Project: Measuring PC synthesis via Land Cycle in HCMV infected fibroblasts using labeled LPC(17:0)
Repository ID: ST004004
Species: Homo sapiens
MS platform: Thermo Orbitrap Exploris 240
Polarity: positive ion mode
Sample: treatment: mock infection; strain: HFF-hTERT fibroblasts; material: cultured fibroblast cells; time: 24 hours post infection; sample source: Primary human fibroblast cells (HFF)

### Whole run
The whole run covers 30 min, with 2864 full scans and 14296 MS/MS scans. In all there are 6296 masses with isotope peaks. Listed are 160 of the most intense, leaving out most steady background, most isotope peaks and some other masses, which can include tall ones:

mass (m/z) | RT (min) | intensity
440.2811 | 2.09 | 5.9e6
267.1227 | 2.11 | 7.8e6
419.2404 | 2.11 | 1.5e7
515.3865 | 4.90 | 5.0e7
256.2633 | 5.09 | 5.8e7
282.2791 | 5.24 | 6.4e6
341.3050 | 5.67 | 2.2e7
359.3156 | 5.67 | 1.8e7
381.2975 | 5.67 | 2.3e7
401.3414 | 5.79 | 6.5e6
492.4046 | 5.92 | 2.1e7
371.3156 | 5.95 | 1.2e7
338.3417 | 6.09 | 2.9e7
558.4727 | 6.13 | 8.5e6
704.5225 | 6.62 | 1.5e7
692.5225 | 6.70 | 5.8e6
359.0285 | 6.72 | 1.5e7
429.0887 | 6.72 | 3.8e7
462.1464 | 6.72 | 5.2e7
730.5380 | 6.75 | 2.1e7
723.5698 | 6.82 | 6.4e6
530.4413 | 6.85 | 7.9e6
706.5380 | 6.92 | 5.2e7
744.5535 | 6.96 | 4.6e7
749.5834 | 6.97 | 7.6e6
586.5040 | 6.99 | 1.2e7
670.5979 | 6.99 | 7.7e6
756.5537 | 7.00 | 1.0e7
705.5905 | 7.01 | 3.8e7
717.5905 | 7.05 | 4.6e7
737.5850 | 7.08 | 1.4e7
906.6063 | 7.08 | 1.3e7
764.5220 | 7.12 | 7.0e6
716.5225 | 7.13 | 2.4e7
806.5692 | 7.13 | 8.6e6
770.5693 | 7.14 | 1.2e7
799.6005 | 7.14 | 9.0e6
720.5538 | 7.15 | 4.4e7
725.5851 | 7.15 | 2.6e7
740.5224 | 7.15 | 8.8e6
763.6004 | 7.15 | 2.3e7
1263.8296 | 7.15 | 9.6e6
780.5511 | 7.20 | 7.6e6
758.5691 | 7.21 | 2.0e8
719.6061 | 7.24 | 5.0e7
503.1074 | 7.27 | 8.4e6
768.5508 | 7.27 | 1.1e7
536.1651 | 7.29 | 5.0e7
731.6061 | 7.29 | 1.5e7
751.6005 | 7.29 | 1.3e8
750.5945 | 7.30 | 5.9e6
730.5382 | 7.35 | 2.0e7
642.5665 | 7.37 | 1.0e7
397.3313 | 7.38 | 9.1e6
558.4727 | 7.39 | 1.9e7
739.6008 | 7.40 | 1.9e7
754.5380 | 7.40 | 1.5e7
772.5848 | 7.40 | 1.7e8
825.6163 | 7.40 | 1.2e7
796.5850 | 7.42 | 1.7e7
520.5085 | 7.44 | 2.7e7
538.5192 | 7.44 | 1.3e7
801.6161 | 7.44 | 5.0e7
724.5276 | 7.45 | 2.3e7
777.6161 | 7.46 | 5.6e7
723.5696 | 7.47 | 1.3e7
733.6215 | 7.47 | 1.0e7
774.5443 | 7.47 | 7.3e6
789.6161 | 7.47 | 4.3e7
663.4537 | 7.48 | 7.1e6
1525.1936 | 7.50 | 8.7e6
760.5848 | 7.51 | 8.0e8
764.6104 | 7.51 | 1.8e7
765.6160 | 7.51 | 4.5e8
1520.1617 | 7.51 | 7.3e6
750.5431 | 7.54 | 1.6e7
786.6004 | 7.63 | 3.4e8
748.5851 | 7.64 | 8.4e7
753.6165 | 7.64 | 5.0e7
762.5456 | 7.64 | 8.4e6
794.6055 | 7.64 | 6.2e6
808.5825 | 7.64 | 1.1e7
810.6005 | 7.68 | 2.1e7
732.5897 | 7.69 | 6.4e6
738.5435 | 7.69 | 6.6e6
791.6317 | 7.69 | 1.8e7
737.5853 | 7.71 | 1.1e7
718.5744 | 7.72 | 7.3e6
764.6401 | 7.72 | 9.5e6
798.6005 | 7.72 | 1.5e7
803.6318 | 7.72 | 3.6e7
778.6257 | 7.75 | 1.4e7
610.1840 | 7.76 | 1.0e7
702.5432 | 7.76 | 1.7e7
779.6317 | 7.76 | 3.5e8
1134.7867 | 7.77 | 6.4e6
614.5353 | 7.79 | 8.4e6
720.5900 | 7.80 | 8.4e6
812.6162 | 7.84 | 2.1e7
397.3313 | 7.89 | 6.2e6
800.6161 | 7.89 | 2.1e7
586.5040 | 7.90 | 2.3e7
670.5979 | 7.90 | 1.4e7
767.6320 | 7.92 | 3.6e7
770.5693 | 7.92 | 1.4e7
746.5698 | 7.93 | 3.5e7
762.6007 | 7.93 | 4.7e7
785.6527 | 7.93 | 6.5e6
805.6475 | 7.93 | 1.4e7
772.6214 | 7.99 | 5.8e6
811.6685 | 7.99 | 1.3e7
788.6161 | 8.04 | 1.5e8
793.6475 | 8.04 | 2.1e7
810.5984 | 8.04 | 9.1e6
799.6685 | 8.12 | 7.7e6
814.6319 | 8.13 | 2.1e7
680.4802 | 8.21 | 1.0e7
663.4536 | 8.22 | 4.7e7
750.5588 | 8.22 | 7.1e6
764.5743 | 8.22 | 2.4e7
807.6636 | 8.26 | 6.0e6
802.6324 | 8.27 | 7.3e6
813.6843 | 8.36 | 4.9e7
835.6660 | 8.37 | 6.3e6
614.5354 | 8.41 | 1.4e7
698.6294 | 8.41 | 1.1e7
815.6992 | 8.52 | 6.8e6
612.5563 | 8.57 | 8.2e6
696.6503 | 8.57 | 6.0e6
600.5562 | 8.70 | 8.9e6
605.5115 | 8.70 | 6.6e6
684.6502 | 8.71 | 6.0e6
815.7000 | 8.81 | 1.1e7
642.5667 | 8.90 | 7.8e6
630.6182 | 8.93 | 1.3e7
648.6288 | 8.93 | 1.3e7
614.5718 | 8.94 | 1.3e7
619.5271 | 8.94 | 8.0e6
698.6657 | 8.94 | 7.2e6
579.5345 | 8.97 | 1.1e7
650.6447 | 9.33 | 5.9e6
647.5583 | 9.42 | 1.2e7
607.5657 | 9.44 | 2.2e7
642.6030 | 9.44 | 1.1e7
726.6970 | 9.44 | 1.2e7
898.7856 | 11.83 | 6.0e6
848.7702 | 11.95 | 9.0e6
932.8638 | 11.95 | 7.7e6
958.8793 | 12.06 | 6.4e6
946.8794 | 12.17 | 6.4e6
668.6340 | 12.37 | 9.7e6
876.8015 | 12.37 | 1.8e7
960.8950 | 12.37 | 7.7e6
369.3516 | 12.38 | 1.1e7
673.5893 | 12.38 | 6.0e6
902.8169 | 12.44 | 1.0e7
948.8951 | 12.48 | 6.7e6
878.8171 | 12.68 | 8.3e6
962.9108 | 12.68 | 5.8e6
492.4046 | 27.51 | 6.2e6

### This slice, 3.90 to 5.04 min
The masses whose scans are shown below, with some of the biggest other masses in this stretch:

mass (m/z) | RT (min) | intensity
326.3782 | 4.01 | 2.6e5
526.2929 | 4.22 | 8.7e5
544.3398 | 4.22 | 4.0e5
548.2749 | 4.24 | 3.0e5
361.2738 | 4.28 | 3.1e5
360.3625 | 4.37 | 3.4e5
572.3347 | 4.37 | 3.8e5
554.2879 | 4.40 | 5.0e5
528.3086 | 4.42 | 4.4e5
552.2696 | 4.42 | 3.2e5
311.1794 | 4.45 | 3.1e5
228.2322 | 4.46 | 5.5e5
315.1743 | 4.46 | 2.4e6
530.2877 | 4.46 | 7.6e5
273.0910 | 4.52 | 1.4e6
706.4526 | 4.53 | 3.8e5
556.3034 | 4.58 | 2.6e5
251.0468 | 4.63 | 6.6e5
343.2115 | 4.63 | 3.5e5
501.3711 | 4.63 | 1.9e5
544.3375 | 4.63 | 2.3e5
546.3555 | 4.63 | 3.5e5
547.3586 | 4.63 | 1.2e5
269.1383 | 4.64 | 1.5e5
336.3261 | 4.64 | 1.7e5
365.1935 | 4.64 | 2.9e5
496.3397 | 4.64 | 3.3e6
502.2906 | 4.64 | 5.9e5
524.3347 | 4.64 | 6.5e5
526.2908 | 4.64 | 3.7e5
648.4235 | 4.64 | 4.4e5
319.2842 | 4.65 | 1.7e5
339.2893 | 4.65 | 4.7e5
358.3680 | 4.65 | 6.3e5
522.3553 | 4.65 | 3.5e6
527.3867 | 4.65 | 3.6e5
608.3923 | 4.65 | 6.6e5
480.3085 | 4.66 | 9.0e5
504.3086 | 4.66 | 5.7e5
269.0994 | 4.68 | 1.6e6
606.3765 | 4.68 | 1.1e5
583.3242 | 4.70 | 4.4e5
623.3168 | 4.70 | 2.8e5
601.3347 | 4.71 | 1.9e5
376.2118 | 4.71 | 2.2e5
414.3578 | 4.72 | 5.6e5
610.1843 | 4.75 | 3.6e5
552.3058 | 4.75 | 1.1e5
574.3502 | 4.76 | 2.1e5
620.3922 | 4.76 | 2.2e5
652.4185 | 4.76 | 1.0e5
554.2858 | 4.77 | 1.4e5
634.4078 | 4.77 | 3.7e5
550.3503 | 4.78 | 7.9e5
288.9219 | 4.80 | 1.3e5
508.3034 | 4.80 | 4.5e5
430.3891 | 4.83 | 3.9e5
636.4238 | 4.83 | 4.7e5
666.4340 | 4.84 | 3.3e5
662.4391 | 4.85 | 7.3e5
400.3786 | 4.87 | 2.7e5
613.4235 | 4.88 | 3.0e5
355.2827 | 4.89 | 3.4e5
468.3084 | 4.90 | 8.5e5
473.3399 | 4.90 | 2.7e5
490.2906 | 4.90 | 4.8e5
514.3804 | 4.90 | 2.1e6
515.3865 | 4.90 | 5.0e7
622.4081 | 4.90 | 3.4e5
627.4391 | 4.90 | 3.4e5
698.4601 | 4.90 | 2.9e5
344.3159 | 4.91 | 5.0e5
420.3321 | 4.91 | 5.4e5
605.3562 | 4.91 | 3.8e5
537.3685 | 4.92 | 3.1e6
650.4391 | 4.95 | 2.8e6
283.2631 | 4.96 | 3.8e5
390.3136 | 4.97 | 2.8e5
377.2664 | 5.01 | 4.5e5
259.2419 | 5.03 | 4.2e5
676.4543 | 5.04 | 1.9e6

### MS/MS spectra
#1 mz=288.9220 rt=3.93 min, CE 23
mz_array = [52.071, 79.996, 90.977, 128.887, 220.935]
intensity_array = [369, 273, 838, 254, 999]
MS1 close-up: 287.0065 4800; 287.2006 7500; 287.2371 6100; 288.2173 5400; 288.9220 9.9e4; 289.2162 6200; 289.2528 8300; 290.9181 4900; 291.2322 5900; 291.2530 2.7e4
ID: Reads as inorganic or metal-containing ion. Confidence 0.65.

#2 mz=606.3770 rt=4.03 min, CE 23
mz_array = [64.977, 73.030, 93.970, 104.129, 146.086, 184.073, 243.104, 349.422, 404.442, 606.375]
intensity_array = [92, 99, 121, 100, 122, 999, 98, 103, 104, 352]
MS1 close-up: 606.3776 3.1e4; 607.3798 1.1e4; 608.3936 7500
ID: Best ion formula, uncertain: C30H57NO9P+. Confidence 0.81. Likely class: Glycerophospholipids. This scan alone may not settle the call.

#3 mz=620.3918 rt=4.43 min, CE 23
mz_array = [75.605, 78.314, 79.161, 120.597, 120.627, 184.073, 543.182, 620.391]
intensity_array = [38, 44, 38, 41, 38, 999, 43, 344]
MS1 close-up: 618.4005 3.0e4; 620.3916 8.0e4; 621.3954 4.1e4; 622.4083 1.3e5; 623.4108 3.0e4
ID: Best ion formula, uncertain: C31H59NO9P+. This scan alone may not settle the call. Confidence 0.75.

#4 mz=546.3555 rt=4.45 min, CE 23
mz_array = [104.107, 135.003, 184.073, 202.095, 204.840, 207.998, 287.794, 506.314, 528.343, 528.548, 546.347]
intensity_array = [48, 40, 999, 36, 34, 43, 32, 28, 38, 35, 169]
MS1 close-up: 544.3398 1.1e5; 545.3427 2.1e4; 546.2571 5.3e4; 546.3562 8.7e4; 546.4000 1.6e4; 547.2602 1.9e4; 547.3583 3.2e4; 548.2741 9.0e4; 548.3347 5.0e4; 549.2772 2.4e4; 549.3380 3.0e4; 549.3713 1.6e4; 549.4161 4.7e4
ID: LPC 20:3, C28H52NO7P, [M+H]+; lysophosphatidylcholine by its class-specific fragments.

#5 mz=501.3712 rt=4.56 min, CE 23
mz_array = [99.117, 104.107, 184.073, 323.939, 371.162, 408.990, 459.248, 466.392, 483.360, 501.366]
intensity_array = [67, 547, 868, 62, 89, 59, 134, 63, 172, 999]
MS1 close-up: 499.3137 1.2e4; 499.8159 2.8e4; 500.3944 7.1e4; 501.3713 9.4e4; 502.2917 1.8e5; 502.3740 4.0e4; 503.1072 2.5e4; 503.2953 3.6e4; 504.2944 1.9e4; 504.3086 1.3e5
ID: Losses from the precursor: H2O to 483.360.

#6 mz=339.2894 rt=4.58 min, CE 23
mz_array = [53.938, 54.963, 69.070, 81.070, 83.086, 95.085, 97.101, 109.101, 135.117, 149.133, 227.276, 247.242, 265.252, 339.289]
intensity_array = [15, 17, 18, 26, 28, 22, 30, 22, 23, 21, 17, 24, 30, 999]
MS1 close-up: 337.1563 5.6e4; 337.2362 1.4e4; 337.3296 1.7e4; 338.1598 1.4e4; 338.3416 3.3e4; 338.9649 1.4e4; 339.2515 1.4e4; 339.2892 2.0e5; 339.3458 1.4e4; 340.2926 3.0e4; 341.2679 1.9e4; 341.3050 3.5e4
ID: Ion formula C21H39O3+; adduct and structure open. Confidence 0.97.

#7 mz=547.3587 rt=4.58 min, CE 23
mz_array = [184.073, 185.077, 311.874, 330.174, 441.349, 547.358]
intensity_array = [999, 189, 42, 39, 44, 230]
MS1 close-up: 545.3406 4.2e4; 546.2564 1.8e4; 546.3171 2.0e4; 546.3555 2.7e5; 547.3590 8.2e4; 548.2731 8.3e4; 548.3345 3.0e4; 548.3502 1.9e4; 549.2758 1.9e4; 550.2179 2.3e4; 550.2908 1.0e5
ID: A weak lead: LPC 20:3, C28H52NO7P, [M+H]+. What was isolated is the M+1 isotope of that ion. Confidence 0.61.

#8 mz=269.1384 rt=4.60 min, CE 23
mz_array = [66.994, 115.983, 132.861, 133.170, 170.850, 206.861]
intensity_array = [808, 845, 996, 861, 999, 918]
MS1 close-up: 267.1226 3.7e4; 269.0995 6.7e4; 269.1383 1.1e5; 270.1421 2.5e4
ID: Best ion formula, uncertain: C14H21O5+. This scan alone may not settle the call.

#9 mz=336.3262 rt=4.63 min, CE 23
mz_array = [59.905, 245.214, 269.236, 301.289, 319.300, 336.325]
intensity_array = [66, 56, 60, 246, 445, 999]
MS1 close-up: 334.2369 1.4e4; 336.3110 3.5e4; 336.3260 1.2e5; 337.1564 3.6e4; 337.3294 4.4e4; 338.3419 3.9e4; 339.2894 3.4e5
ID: Best ion formula, uncertain: C22H42NO+. Confidence 0.89.

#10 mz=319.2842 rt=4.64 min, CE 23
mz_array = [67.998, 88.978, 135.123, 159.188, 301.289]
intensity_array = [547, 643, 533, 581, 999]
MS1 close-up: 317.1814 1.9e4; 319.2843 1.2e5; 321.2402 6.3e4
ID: Best ion formula, uncertain: C18H39O4+. This scan alone may not settle the call.

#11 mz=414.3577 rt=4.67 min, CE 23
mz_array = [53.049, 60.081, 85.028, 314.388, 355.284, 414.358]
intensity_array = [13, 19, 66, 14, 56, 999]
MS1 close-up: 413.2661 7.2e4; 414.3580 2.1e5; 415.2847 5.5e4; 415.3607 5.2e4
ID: Level 3: CAR 17:0 | C24H47NO4 | [M+H]+.

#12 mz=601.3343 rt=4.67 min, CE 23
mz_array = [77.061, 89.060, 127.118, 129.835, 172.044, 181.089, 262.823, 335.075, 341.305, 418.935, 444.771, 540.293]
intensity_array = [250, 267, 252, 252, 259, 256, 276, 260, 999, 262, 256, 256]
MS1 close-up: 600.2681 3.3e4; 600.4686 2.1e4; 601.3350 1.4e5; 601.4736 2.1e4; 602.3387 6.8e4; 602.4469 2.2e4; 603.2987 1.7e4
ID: Likely the lipid LPI 18:0 (C27H53O12P, [M+H]+).

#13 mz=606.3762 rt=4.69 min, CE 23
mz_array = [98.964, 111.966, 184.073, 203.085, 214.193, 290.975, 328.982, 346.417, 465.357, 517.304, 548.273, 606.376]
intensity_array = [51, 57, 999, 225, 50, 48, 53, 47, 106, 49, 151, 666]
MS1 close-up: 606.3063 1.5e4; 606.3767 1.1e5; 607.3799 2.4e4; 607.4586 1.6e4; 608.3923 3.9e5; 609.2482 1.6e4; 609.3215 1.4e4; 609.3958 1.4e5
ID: Losses from the precursor: C2H8NO4P to 465.357. Best ion formula, uncertain: C30H57NO9P+. Confidence 0.86. Likely class: Glycerophospholipids.

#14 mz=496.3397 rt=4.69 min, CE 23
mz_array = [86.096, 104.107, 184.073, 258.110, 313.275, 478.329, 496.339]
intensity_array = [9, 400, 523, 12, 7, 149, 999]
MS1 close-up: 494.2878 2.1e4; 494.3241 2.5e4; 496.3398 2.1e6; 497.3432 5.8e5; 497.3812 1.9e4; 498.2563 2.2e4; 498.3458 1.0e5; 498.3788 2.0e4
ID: Fragments are those of a lysophosphatidylcholine. Mass fits LPC 16:0, C24H50NO7P, as [M+H]+.

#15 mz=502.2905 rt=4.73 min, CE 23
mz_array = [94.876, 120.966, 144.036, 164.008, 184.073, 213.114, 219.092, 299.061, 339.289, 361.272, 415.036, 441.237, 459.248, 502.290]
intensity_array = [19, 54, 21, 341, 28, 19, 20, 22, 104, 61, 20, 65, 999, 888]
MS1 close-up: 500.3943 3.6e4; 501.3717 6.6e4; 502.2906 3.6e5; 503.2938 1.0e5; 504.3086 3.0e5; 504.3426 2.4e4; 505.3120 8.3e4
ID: Lipid LPE 18:1 (C23H46NO7P, [M+Na]+), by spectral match. Double-bond position and branching are not determined.

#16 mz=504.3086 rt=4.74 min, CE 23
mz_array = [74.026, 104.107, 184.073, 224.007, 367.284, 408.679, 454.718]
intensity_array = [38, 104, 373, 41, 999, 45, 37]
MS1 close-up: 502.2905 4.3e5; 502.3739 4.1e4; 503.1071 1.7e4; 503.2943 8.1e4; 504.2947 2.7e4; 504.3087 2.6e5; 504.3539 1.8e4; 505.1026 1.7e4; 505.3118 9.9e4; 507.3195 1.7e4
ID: lysophosphatidylcholine; LPC 17:3; C25H46NO7P; [M+H]+.

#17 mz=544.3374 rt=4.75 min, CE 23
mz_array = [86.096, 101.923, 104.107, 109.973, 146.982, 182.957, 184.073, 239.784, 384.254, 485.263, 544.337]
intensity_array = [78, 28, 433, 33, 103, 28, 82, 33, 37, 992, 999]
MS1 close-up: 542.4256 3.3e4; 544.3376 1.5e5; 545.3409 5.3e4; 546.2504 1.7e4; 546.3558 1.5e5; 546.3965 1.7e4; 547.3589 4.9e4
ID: Likely formula C26H52NO7P ([M+Na]+, ion C26H52NNaO7P+). Confidence 0.96. Likely class: Glycerophospholipids.

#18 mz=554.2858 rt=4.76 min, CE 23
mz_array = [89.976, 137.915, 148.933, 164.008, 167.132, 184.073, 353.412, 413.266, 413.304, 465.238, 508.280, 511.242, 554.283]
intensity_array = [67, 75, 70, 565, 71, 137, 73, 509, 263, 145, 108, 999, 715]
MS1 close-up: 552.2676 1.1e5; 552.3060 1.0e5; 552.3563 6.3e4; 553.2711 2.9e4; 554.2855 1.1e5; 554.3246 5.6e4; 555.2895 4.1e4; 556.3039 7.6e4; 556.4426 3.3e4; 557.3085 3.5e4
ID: Ion formula C26H46NNaO8P+; adduct and structure open. Confidence 0.97.

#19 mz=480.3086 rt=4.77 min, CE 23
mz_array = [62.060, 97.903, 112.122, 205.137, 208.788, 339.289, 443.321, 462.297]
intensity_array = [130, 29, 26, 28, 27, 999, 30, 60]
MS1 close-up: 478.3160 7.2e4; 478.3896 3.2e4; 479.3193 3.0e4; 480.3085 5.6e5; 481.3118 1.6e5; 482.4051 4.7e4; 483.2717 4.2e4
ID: Comes out with scan 15, and the two masses fit one molecule, C23H46NO7P, as [M+Na]+ there and [M+H]+ here. [M+H]+ of LPE 18:1, C23H46NO7P (rule-based lipid annotation).

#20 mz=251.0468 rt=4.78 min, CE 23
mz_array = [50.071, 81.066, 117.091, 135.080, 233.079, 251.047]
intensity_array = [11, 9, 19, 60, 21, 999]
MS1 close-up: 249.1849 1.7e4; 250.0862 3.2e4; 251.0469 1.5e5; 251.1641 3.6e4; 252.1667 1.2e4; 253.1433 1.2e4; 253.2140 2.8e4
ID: No annotation.

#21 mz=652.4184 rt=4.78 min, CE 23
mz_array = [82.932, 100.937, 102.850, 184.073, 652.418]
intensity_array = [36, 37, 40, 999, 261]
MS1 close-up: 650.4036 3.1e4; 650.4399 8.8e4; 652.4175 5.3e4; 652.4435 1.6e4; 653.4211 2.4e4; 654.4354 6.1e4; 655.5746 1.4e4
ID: Likely the lipid PC 24:1;O2 (C32H63NO10P, [M]+). Confidence 0.77.

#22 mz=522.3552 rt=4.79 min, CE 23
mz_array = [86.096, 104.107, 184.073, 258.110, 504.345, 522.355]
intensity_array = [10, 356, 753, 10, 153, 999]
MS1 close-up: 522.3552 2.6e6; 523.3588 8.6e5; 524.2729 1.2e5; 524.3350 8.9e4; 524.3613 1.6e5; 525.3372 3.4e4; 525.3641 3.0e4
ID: Comes out with scan 17, and together they fit one molecule, C26H52NO7P, as [M+Na]+ there and [M+H]+ here. lysophosphatidylcholine; LPC 18:1; C26H52NO7P; [M+H]+.

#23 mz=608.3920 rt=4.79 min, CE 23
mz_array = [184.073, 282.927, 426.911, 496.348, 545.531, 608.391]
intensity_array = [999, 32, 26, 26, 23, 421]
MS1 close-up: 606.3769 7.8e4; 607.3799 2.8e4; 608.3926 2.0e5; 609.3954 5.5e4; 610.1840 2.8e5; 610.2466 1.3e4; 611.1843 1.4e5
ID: Best ion formula, uncertain: C30H59NO9P+. Confidence 0.81.

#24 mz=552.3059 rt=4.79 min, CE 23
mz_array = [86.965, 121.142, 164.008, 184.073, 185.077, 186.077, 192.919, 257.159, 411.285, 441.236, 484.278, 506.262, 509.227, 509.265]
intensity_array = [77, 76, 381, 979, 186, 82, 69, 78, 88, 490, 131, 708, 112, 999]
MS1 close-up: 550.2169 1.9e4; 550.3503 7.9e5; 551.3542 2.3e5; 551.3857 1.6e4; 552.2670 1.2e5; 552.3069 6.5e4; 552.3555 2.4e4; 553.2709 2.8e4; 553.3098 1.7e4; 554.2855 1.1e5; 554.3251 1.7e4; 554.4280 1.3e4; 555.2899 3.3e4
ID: Ion formula C27H48NNaO7P+; adduct and structure open. Confidence 0.97.

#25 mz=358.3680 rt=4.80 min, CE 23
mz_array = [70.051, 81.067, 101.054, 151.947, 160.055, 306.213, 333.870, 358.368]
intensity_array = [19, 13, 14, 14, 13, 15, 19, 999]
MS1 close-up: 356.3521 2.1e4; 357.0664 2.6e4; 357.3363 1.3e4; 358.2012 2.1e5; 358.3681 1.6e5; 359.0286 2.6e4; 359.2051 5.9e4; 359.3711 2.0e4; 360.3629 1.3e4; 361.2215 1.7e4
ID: Best ion formula, uncertain: C22H48NO2+. This scan alone may not settle the call. The spectrum may be mixed.

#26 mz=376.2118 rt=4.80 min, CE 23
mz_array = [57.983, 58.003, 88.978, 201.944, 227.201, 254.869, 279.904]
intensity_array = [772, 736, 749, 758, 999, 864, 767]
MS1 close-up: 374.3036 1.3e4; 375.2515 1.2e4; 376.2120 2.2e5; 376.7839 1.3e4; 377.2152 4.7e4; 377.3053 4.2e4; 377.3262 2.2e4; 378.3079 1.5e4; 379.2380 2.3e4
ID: Best ion formula, uncertain: C21H30NO5+.

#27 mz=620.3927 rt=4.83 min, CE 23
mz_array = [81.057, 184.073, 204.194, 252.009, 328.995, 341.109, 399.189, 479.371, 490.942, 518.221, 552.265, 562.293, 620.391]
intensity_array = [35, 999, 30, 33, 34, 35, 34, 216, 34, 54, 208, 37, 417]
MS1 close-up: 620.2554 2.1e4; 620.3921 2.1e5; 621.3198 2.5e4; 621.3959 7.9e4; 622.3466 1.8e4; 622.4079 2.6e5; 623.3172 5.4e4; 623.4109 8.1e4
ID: Best ion formula, uncertain: C31H59NO9P+. Confidence 0.84. Likely class: Glycerophospholipids.

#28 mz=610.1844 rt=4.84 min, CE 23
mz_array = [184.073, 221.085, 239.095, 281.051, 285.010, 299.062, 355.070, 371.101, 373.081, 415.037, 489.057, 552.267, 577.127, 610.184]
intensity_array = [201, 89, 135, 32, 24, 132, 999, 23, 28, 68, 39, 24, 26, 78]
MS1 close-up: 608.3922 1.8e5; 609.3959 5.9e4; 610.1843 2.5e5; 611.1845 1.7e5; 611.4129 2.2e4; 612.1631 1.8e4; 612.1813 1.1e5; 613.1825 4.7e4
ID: Reads as siloxane background ion. Confidence 0.95.

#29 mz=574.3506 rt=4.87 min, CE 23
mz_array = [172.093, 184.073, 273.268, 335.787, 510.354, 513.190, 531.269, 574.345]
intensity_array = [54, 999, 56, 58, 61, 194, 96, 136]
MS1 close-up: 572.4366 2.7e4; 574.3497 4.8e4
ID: Best ion formula, uncertain: C29H53NO8P+. Confidence 0.63.

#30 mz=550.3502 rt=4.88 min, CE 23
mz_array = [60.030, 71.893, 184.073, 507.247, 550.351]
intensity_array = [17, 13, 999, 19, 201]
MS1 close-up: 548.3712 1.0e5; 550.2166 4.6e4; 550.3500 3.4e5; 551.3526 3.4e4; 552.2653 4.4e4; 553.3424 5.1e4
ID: Likely the lipid PC 19:1 (C27H52NO8P, [M+H]+). Confidence 0.80.

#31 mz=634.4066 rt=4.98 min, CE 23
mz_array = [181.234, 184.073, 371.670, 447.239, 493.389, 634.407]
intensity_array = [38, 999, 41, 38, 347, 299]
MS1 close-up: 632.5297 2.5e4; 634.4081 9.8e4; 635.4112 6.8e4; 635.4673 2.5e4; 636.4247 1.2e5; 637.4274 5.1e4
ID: Losses from the precursor: C2H8NO4P to 493.389. Ion formula C32H61NO9P+; adduct and structure open. This scan alone may not settle the call. Confidence 0.96.

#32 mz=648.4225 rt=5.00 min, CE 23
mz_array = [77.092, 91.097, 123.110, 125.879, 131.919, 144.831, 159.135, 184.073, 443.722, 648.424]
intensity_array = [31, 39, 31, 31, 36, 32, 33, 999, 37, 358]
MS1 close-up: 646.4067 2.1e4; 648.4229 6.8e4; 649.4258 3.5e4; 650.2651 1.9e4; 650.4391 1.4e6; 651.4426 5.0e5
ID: Best ion formula, uncertain: C33H63NO9P+. This scan alone may not settle the call. Confidence 0.81.

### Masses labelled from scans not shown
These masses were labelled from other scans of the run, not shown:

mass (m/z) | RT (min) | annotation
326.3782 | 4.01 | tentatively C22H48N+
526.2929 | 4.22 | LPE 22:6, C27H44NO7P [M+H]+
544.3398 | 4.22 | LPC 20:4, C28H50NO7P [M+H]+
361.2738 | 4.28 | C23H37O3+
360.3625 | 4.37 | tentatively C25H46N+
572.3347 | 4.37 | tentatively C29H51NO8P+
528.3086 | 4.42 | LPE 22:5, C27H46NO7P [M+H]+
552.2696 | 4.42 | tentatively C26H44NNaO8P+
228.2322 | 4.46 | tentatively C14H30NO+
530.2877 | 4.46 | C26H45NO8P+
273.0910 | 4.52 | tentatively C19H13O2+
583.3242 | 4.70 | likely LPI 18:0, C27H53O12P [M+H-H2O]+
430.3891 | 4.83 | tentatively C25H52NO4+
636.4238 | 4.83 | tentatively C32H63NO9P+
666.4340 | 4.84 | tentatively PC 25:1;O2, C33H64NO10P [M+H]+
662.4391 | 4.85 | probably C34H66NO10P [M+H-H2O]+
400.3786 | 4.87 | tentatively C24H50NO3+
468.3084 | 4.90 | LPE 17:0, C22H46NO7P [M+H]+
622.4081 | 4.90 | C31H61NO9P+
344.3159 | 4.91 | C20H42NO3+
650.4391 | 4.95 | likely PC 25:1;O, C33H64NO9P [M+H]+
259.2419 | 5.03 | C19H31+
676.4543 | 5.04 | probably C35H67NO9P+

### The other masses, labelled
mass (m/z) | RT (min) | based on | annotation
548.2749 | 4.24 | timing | probably [M+Na]+ of the molecule that gives 526.2929 (LPE 22:6)
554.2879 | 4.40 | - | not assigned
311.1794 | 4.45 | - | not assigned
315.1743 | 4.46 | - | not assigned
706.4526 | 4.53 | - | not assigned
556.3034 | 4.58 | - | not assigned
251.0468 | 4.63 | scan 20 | not assigned
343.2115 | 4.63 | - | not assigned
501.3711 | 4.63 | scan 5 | not assigned
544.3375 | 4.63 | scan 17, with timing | probably [M+Na]+ of the molecule that gives 522.3553 (LPC 18:1)
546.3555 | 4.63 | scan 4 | LPC 20:3, C28H52NO7P [M+H]+
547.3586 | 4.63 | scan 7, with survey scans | probably an isotope peak of 546.3555
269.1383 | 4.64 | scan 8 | tentatively C14H21O5+
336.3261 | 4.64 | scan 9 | tentatively C22H42NO+
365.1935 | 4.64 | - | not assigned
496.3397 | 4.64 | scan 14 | LPC 16:0, C24H50NO7P [M+H]+
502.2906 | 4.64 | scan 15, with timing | probably [M+Na]+ of the molecule that gives 480.3085 (LPE 18:1)
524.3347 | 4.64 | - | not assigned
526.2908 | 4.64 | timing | probably [M+Na]+ of the molecule that gives 504.3086 (LPC 17:3)
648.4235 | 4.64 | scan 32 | tentatively C33H63NO9P+
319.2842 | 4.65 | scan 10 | tentatively C18H39O4+
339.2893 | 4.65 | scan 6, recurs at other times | C21H39O3+ (perhaps background, or a peak's tail)
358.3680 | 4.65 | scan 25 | tentatively C22H48NO2+ (the spectrum may be mixed)
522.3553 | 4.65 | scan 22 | LPC 18:1, C26H52NO7P [M+H]+
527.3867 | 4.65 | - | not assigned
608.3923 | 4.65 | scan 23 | tentatively C30H59NO9P+
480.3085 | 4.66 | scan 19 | LPE 18:1, C23H46NO7P [M+H]+
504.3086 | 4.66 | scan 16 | LPC 17:3, C25H46NO7P [M+H]+
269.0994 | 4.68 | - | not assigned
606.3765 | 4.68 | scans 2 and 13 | tentatively C30H57NO9P+
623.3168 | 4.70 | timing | probably [M+Na]+ of the molecule that gives 601.3347 (likely LPI 18:0)
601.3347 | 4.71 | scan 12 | likely LPI 18:0, C27H53O12P [M+H]+
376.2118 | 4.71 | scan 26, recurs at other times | tentatively C21H30NO5+ (perhaps background, or a peak's tail)
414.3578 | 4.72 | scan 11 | CAR 17:0, C24H47NO4 [M+H]+
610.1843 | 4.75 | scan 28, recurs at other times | probably a siloxane background ion (perhaps background, or a peak's tail)
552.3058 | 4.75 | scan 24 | C27H48NNaO7P+
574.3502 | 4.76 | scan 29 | tentatively C29H53NO8P+
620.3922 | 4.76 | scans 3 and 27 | tentatively C31H59NO9P+
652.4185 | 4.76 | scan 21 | likely PC 24:1;O2, C32H63NO10P [M]+
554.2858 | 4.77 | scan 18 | C26H46NNaO8P+
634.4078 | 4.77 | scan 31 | probably C32H61NO9P+
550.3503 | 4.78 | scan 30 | likely PC 19:1, C27H52NO8P [M+H]+
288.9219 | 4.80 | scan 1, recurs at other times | probably an inorganic or metal-containing ion (perhaps background, or a peak's tail)
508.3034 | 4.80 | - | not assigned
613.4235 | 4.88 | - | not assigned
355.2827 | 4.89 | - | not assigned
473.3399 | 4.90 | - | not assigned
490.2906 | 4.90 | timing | probably [M+Na]+ of the molecule that gives 468.3084 (LPE 17:0)
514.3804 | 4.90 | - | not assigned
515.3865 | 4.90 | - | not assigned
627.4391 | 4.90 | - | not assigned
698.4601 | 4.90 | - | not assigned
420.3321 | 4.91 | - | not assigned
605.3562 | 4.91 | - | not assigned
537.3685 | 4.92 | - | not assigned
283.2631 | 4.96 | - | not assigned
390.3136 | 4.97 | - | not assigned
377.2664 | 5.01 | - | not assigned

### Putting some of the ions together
- At 4.22 min, 2 masses probably come from one molecule, LPE 22:6 (C27H44NO7P): 526.2929 [M+H]+ and 548.2749 [M+Na]+.
- At 4.65 min, 2 masses probably come from one molecule, LPC 18:1 (C26H52NO7P): 522.3553 [M+H]+ and 544.3375 [M+Na]+.
- At 4.66 min, 2 masses probably come from one molecule, LPE 18:1 (C23H46NO7P): 480.3085 [M+H]+ and 502.2906 [M+Na]+.
- At 4.66 min, 2 masses probably come from one molecule, LPC 17:3 (C25H46NO7P): 504.3086 [M+H]+ and 526.2908 [M+Na]+.
- At 4.71 min, 2 masses probably come from one molecule, likely LPI 18:0 (C27H53O12P): 601.3347 [M+H]+ and 623.3168 [M+Na]+.
- At 4.90 min, 2 masses probably come from one molecule, LPE 17:0 (C22H46NO7P): 468.3084 [M+H]+ and 490.2906 [M+Na]+.